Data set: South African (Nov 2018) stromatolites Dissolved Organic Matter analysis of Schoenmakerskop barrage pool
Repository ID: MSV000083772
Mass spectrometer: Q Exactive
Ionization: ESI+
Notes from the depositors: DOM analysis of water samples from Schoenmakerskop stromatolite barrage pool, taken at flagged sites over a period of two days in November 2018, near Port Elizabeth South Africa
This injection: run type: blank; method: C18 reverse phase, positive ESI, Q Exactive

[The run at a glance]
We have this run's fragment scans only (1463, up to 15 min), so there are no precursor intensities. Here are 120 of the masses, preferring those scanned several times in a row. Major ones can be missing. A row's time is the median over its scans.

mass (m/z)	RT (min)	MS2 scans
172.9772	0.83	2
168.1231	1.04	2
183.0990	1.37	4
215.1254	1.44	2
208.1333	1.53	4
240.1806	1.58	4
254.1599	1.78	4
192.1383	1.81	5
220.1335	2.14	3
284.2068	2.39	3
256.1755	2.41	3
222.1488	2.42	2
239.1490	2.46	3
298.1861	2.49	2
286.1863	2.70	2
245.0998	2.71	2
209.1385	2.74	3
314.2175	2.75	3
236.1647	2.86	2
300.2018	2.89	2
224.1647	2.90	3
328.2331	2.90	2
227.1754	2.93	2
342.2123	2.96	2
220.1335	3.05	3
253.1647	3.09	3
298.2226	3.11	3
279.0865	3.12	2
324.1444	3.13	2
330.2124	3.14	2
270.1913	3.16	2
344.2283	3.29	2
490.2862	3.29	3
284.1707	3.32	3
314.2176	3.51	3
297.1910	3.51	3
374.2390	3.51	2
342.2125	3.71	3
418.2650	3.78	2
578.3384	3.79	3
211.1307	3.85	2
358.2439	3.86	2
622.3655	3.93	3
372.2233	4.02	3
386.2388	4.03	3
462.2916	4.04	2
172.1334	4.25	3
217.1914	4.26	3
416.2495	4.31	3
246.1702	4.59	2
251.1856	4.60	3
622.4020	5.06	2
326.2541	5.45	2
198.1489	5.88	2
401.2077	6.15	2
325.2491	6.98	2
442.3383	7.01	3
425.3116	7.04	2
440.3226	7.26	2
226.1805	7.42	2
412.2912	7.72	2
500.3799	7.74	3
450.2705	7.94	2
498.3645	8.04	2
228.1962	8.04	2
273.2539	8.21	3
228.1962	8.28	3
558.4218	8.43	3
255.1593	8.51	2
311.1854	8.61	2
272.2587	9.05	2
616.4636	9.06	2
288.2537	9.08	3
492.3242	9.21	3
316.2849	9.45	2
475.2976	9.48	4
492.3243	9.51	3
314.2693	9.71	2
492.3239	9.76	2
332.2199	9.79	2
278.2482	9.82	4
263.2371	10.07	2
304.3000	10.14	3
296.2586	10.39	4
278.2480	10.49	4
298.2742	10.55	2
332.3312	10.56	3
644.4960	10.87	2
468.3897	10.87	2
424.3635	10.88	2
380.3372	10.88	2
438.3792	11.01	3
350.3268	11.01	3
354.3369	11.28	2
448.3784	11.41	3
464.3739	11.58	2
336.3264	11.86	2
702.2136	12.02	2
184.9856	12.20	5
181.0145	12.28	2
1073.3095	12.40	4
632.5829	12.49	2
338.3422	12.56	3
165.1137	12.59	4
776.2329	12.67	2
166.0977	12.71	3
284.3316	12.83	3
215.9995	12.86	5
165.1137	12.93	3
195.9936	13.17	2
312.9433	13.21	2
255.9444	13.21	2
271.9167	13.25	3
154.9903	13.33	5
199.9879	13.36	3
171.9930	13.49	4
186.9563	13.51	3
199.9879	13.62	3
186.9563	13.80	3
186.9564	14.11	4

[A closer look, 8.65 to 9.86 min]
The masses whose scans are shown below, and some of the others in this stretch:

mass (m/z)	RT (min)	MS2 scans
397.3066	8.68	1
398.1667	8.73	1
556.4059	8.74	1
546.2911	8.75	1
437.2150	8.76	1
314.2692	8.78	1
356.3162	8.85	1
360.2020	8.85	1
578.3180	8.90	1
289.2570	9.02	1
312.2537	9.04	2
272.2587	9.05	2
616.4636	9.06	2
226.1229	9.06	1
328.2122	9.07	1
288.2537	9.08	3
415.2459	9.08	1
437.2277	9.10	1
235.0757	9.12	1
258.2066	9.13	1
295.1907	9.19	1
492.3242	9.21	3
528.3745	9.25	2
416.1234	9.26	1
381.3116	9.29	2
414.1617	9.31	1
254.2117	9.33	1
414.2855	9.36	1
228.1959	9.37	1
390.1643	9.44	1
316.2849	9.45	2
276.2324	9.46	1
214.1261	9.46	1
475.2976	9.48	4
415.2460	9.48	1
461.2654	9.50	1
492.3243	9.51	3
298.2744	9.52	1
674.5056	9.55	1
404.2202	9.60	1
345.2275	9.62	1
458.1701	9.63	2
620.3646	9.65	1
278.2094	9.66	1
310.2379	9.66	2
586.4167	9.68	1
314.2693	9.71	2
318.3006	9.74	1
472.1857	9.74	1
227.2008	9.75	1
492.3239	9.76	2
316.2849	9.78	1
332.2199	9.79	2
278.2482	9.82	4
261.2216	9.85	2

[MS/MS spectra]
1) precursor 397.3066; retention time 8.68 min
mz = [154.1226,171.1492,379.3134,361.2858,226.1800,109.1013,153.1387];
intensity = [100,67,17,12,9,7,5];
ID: Likely formula C22H40N2O4 ([M+H]+, ion C22H41N2O4+).
Peak assignments: 361.2858 C22H37N2O2+ (loss of 2 H2O); 226.1800 C13H24NO2+; 171.1492 C9H19N2O+; 154.1226 C9H16NO+; 153.1387 C9H17N2+; 109.1013 C8H13+
Candidates for C22H40N2O4 [M+H]+, with the chance of each: NC(=O)CC1(CNC(=O)CCCCCCCCCCCC(=O)O)CCCCC1 (in silico) 0.11; other 0.89

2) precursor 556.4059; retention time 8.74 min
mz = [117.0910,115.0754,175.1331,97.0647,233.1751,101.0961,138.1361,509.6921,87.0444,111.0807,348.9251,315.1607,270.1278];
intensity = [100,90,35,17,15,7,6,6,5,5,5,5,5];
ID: Likely formula C27H54O10 ([M+NH4]+, ion C27H58NO10+).
Peak assignments: 233.1751 C12H25O4+; 175.1331 C9H19O3+; 117.0910 C6H13O2+; 115.0754 C6H11O2+; 111.0807 C7H11O+; 101.0961 C6H13O+; 97.0647 C6H9O+; 87.0444 C4H7O2+

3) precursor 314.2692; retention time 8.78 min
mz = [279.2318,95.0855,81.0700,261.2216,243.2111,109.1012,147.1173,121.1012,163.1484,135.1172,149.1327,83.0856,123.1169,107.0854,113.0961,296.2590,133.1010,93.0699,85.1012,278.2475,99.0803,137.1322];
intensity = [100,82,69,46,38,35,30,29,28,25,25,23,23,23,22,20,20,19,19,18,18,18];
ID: Composition C18H36NO3+; not identified further.
Peak assignments: 296.2590 C18H34NO2+ (loss of H2O); 279.2318 C18H31O2+ (loss of H2O + NH3); 278.2475 C18H32NO+ (loss of 2 H2O); 261.2216 C18H29O+ (loss of 2 H2O + NH3); 243.2111 C18H27+; 163.1484 C12H19+; 149.1327 C11H17+; 147.1173 C11H15+; 137.1322 C10H17+; 135.1172 C10H15+; 133.1010 C10H13+; 123.1169 C9H15+; 121.1012 C9H13+; 113.0961 C7H13O+; 109.1012 C8H13+; 107.0854 C8H11+; 99.0803 C6H11O+; 95.0855 C7H11+; 93.0699 C7H9+; 85.1012 C6H13+; 83.0856 C6H11+; 81.0700 C6H9+

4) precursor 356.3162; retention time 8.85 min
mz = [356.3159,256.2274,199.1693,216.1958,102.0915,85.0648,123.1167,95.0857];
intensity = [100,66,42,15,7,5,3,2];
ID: Likely formula C21H41NO3 ([M+H]+, ion C21H42NO3+).
Peak assignments: 356.3159 precursor; 256.2274 C15H30NO2+; 216.1958 C12H26NO2+; 199.1693 C12H23O2+; 123.1167 C9H15+; 102.0915 C5H12NO+; 85.0648 C5H9O+
Candidates for C21H41NO3 [M+H]+, with the chance of each: CCCCCCCCCC(=O)OCCN1C(C)(C)CC(O)CC1(C)C (in silico) 0.14; CC1CC(OCC(O)CN2C(C)(C)CC(O)CC2(C)C)CC(C)(C)C1 0.05; other 0.81

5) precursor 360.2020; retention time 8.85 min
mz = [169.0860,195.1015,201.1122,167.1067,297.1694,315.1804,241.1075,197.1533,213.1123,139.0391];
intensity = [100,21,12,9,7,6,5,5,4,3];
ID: Composition C17H30NO7+; not identified further.
Peak assignments: 315.1804 C16H27O6+ (loss of CH3NO); 297.1694 C16H25O5+ (loss of CH5NO2); 241.1075 C12H17O5+; 213.1123 C11H17O4+; 201.1122 C10H17O4+; 197.1533 C12H21O2+; 195.1015 C11H15O3+; 169.0860 C9H13O3+; 167.1067 C10H15O2+

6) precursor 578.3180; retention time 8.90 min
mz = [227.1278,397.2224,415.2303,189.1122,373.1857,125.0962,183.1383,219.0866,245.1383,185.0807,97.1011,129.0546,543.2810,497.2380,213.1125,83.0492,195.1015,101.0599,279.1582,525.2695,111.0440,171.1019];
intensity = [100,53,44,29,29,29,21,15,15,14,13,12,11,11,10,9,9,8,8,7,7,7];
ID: Best ion formula, uncertain: C27H48NO12+.
Peak assignments: 543.2810 C27H43O11+ (loss of H2O + NH3); 525.2695 C27H41O10+ (loss of 2 H2O + NH3); 497.2380 C25H37O10+; 397.2224 C21H33O7+; 373.1857 C18H29O8+; 279.1582 C16H23O4+; 245.1383 C12H21O5+; 227.1278 C12H19O4+; 219.0866 C9H15O6+; 213.1125 C11H17O4+; 195.1015 C11H15O3+; 189.1122 C9H17O4+; 185.0807 C9H13O4+; 183.1383 C11H19O2+; 171.1019 C9H15O3+; 129.0546 C6H9O3+; 125.0962 C8H13O+; 111.0440 C6H7O2+; 101.0599 C5H9O2+; 97.1011 C7H13+; 83.0492 C5H7O+

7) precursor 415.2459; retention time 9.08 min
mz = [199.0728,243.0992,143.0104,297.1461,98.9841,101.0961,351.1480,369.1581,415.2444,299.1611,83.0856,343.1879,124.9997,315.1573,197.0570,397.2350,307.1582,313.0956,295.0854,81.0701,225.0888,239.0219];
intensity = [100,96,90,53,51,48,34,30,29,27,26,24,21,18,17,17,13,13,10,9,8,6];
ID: [M+H]+ of C18H39O8P; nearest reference CCCCOCCOP(=O)(OCCOCCCC)OCCOCCC(C)O, or a close isomer.
Peak assignments: 415.2444 precursor; 397.2350 C18H38O7P+ (loss of H2O); 343.1879 C14H32O7P+ (loss of C4H8O); 315.1573 C12H28O7P+; 299.1611 C12H28O6P+; 297.1461 C12H26O6P+; 243.0992 C8H20O6P+; 225.0888 C8H18O5P+; 199.0728 C6H16O5P+; 197.0570 C6H14O5P+; 143.0104 C2H8O5P+; 124.9997 C2H6O4P+; 101.0961 C6H13O+; 98.9841 H4O4P+; 83.0856 C6H11+; 81.0701 C6H9+

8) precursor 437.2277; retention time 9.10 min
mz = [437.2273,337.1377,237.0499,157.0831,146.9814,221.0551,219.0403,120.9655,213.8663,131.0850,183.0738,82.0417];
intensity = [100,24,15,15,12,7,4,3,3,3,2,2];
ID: Comes out with scan 7, and the two masses fit one molecule, C18H39O8P, as [M+H]+ there and [M+Na]+ here. So this ion is probably C18H39NaO8P+.
Peak assignments: 437.2273 precursor; 337.1377 C12H27NaO7P+; 237.0499 C6H15NaO6P+; 221.0551 C6H15NaO5P+; 157.0831 C6H14NaO3+; 146.9814 C2H5NaO4P+; 131.0850 C10H11+
Candidates for C18H39O8P [M+Na]+, with the chance of each: bis(2-butoxyethyl) 2-(4-hydroxybutoxy)ethyl phosphate, CCCCOCCOP(=O)(OCCOCCCC)OCCOCCCCO 0.36; bis(2-butoxyethyl) 2-(3-hydroxybutoxy)ethyl phosphate, CCCCOCCOP(=O)(OCCOCCCC)OCCOCCC(C)O 0.25; bis(2-butoxyethyl) 2-(2-hydroxybutoxy)ethyl phosphate, CCCCOCCOP(=O)(OCCOCCCC)OCCOCC(O)CC (in silico) 0.04; other 0.35

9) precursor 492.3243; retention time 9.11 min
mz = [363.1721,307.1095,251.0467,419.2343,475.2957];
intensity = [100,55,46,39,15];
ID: Composition C28H47NO4P+; not identified further. Likely class: Organic phosphoric acids and derivatives.
Peak assignments: 475.2957 C28H44O4P+ (loss of NH3); 419.2343 C24H36O4P+ (loss of C4H11N); 363.1721 C20H28O4P+; 307.1095 C16H20O4P+; 251.0467 C12H12O4P+

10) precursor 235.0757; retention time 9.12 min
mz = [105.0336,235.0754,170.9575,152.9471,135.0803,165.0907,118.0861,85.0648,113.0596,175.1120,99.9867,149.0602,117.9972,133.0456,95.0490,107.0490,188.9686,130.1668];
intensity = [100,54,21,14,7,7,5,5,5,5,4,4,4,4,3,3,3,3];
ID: Best ion formula, uncertain: C16H11O2+.
Peak assignments: 235.0754 precursor; 105.0336 C7H5O+

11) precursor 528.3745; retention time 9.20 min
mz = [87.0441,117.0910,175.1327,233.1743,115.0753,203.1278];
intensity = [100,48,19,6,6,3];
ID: Likely formula C25H50O10 ([M+NH4]+, ion C25H54NO10+).
Peak assignments: 233.1743 C12H25O4+; 175.1327 C9H19O3+; 117.0910 C6H13O2+; 115.0753 C6H11O2+; 87.0441 C4H7O2+

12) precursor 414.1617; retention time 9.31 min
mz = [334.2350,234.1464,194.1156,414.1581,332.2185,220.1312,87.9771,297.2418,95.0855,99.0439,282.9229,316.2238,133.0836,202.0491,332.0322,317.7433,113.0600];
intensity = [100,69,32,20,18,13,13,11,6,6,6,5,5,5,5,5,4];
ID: By mass alone: 99.0439 C5H7O2+, 95.0855 C7H11+. No formula scored well. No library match.

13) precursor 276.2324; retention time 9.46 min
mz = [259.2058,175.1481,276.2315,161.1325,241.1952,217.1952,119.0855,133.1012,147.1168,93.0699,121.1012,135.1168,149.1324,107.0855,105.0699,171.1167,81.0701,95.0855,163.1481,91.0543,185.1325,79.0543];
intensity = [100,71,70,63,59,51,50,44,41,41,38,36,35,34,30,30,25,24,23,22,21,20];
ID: Composition C18H30NO+; not identified further.
Peak assignments: 276.2315 precursor; 259.2058 C18H27O+ (loss of NH3); 241.1952 C18H25+ (loss of H2O + NH3); 217.1952 C16H25+ (loss of C2H5NO); 175.1481 C13H19+; 163.1481 C12H19+; 161.1325 C12H17+; 149.1324 C11H17+; 147.1168 C11H15+; 135.1168 C10H15+; 133.1012 C10H13+; 121.1012 C9H13+; 119.0855 C9H11+; 107.0855 C8H11+; 105.0699 C8H9+; 95.0855 C7H11+; 93.0699 C7H9+; 91.0543 C7H7+; 81.0701 C6H9+; 79.0543 C6H7+

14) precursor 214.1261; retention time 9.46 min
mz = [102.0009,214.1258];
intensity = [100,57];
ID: Octhilinone, CCCCCCCCn1sccc1=O; C11H19NOS, [M+H]+. No standard was run.
Peak assignments: 214.1258 precursor; 102.0009 C3H4NOS+
Candidates for C11H19NOS [M+H]+, with the chance of each: Octhilinone, CCCCCCCCn1sccc1=O 0.93; other 0.07

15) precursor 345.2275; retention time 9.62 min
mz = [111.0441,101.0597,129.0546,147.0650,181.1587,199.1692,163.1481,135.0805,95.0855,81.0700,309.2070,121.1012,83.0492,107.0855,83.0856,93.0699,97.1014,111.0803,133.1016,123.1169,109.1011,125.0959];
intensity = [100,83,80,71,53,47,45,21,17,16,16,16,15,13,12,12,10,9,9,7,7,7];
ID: Likely formula C18H32O6 ([M+H]+, ion C18H33O6+).
Peak assignments: 309.2070 C18H29O4+ (loss of 2 H2O); 199.1692 C12H23O2+; 181.1587 C12H21O+; 163.1481 C12H19+; 147.0650 C6H11O4+; 135.0805 C9H11O+; 133.1016 C10H13+; 129.0546 C6H9O3+; 125.0959 C8H13O+; 123.1169 C9H15+; 121.1012 C9H13+; 111.0803 C7H11O+; 111.0441 C6H7O2+; 109.1011 C8H13+; 107.0855 C8H11+; 101.0597 C5H9O2+; 97.1014 C7H13+; 95.0855 C7H11+; 93.0699 C7H9+; 83.0856 C6H11+; 83.0492 C5H7O+; 81.0700 C6H9+
Candidates for C18H32O6 [M+H]+, with the chance of each: O=C(O)CCCCCCCCCCCOC(=O)CCCCC(=O)O (in silico) 0.12; other 0.88

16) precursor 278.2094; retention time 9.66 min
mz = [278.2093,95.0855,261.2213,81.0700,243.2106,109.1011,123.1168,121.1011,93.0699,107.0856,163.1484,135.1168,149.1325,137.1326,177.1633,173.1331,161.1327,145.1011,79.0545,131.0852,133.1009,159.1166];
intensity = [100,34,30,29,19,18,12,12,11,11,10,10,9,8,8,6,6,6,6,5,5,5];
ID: Composition C15H29NNaO2+; not identified further. This ion alone may not settle the call.
Peak assignments: 278.2093 precursor; 177.1633 C13H21+; 173.1331 C13H17+; 163.1484 C12H19+; 161.1327 C12H17+; 159.1166 C12H15+; 149.1325 C11H17+; 145.1011 C11H13+; 137.1326 C10H17+; 135.1168 C10H15+; 133.1009 C10H13+; 131.0852 C10H11+; 123.1168 C9H15+; 121.1011 C9H13+; 109.1011 C8H13+; 107.0856 C8H11+; 95.0855 C7H11+; 93.0699 C7H9+; 81.0700 C6H9+; 79.0545 C6H7+

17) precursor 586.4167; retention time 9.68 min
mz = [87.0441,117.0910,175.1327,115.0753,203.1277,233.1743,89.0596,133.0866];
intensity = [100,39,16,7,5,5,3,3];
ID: Likely formula C28H56O11 ([M+NH4]+, ion C28H60NO11+).
Peak assignments: 233.1743 C12H25O4+; 203.1277 C10H19O4+; 175.1327 C9H19O3+; 117.0910 C6H13O2+; 115.0753 C6H11O2+; 87.0441 C4H7O2+

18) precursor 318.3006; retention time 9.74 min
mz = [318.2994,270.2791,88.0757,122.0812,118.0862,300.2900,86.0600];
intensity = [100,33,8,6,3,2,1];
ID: Composition C18H40NO3+; not identified further.
Peak assignments: 318.2994 precursor; 300.2900 C18H38NO2+ (loss of H2O); 270.2791 C17H36NO+ (loss of CH4O2); 122.0812 C4H12NO3+; 118.0862 C5H12NO2+; 88.0757 C4H10NO+
Candidates for C18H39NO3 [M+H]+, with the chance of each: N,N-bis(2-hydroxyethyl)tetradecan-1-amine oxide, CCCCCCCCCCCCCC[N+]([O-])(CCO)CCO 0.27; other 0.73

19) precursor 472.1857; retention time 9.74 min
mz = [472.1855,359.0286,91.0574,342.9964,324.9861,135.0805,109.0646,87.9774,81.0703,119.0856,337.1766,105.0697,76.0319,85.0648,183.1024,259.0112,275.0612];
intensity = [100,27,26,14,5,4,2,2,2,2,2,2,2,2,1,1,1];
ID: By mass alone: 135.0805 C9H11O+, 119.0856 C9H11+, 109.0646 C7H9O+, 105.0697 C8H9+, 85.0648 C5H9O+, 81.0703 C6H9+. No formula scored well. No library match.

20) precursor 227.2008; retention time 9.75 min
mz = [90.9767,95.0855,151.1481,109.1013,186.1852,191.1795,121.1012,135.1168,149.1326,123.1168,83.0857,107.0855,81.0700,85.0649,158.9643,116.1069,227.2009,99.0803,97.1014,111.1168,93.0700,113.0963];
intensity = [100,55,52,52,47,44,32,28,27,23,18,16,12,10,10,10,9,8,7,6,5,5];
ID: Likely formula C14H26O2 ([M+H]+, ion C14H27O2+).
Peak assignments: 227.2009 precursor; 191.1795 C14H23+ (loss of 2 H2O); 151.1481 C11H19+ (loss of C3H8O2); 149.1326 C11H17+; 123.1168 C9H15+; 121.1012 C9H13+; 113.0963 C7H13O+; 111.1168 C8H15+; 109.1013 C8H13+; 107.0855 C8H11+; 99.0803 C6H11O+; 97.1014 C7H13+; 95.0855 C7H11+; 93.0700 C7H9+; 85.0649 C5H9O+; 83.0857 C6H11+; 81.0700 C6H9+

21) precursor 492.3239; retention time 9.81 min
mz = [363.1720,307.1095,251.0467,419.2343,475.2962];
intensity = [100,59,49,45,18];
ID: [M+NH4]+ of C28H43O4P; best candidate, uncertain: bis(2,4-ditert-butylphenyl) hydrogen phosphate, CC(C)(C)c1ccc(OP(=O)(O)Oc2ccc(C(C)(C)C)cc2C(C)(C)C)c(C(C)(C)C)c1.
Peak assignments: 475.2962 C28H44O4P+ (loss of NH3); 419.2343 C24H36O4P+ (loss of C4H11N); 363.1720 C20H28O4P+; 307.1095 C16H20O4P+; 251.0467 C12H12O4P+
Candidates for C28H43O4P [M+NH4]+, with the chance of each: bis(2,4-ditert-butylphenyl) hydrogen phosphate, CC(C)(C)c1ccc(OP(=O)(O)Oc2ccc(C(C)(C)C)cc2C(C)(C)C)c(C(C)(C)C)c1 0.63; bis(2,6-ditert-butylphenyl) hydrogen phosphate, CC(C)(C)c1cccc(C(C)(C)C)c1OP(=O)(O)Oc1c(C(C)(C)C)cccc1C(C)(C)C 0.04; bis(3,5-ditert-butylphenyl) hydrogen phosphate, CC(C)(C)c1cc(OP(=O)(O)Oc2cc(C(C)(C)C)cc(C(C)(C)C)c2)cc(C(C)(C)C)c1 0.03; other 0.30

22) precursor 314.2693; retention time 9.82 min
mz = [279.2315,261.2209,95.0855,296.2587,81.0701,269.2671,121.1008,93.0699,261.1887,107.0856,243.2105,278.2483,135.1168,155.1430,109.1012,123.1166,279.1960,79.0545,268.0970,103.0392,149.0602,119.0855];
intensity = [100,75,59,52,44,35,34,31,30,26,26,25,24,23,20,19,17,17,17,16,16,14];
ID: Composition C18H36NO3+; not identified further.
Peak assignments: 296.2587 C18H34NO2+ (loss of H2O); 279.2315 C18H31O2+ (loss of H2O + NH3); 278.2483 C18H32NO+ (loss of 2 H2O); 261.2209 C18H29O+ (loss of 2 H2O + NH3); 243.2105 C18H27+; 155.1430 C10H19O+; 135.1168 C10H15+; 123.1166 C9H15+; 121.1008 C9H13+; 119.0855 C9H11+; 109.1012 C8H13+; 107.0856 C8H11+; 103.0392 C4H7O3+; 95.0855 C7H11+; 93.0699 C7H9+; 81.0701 C6H9+; 79.0545 C6H7+

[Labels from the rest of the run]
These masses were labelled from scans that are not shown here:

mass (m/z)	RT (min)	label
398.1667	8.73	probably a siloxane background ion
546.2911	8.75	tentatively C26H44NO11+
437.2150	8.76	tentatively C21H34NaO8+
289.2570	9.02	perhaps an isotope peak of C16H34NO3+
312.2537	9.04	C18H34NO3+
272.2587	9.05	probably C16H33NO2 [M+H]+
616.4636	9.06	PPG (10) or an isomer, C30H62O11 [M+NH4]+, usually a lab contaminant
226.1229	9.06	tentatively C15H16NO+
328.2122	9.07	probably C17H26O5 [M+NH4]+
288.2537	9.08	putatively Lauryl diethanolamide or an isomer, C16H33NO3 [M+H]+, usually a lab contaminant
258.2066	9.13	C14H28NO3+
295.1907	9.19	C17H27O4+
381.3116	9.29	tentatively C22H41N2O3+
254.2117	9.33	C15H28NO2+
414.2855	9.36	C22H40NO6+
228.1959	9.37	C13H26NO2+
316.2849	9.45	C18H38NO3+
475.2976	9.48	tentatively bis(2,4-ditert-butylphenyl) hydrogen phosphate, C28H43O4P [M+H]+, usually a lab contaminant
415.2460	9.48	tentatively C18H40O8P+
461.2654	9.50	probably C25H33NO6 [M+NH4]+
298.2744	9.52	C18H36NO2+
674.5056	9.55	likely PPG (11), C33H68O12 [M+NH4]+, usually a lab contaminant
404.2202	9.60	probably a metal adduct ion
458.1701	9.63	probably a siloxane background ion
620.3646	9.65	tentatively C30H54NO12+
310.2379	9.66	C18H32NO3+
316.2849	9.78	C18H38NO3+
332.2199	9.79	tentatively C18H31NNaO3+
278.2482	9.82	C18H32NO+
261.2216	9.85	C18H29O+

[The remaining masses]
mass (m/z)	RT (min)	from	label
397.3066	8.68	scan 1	probably C22H40N2O4 [M+H]+
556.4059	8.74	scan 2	probably C27H54O10 [M+NH4]+
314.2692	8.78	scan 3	C18H36NO3+
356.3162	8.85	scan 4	probably C21H41NO3 [M+H]+
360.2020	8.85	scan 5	C17H30NO7+
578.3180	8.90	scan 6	tentatively C27H48NO12+
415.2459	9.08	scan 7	tentatively CCCCOCCOP(=O)(OCCOCCCC)OCCOCCC(C)O or an isomer, C18H39O8P [M+H]+, usually a lab contaminant
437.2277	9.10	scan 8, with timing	probably [M+Na]+ of the molecule that gives 415.2459 (tentatively CCCCOCCOP(=O)(OCCOCCCC)OCCOCCC(C)O or an isomer), usually a lab contaminant
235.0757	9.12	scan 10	tentatively C16H11O2+
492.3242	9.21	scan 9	C28H47NO4P+
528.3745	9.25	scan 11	probably C25H50O10 [M+NH4]+
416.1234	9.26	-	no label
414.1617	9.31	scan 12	no label
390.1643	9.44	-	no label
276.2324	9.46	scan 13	C18H30NO+
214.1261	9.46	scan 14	Octhilinone, C11H19NOS [M+H]+, usually a lab contaminant
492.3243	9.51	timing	probably [M+NH4]+ of the molecule that gives 475.2976 (C28H43O4P), usually a lab contaminant
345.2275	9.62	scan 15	probably C18H32O6 [M+H]+
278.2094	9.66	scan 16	probably C15H29NNaO2+
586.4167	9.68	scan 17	probably C28H56O11 [M+NH4]+
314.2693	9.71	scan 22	C18H36NO3+
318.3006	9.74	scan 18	C18H40NO3+
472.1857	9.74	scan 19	no label
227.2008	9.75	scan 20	probably C14H26O2 [M+H]+
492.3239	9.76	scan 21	tentatively bis(2,4-ditert-butylphenyl) hydrogen phosphate, C28H43O4P [M+NH4]+, usually a lab contaminant

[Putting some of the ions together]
- At 9.08 min, 2 masses probably come from one molecule, tentatively CCCCOCCOP(=O)(OCCOCCCC)OCCOCCC(C)O or an isomer (C18H39O8P), usually a lab contaminant: 415.2459 [M+H]+ and 437.2277 [M+Na]+.
- At 9.48 min, 2 masses probably come from one molecule, tentatively bis(2,4-ditert-butylphenyl) hydrogen phosphate (C28H43O4P), usually a lab contaminant: 475.2976 [M+H]+ and 492.3243 [M+NH4]+.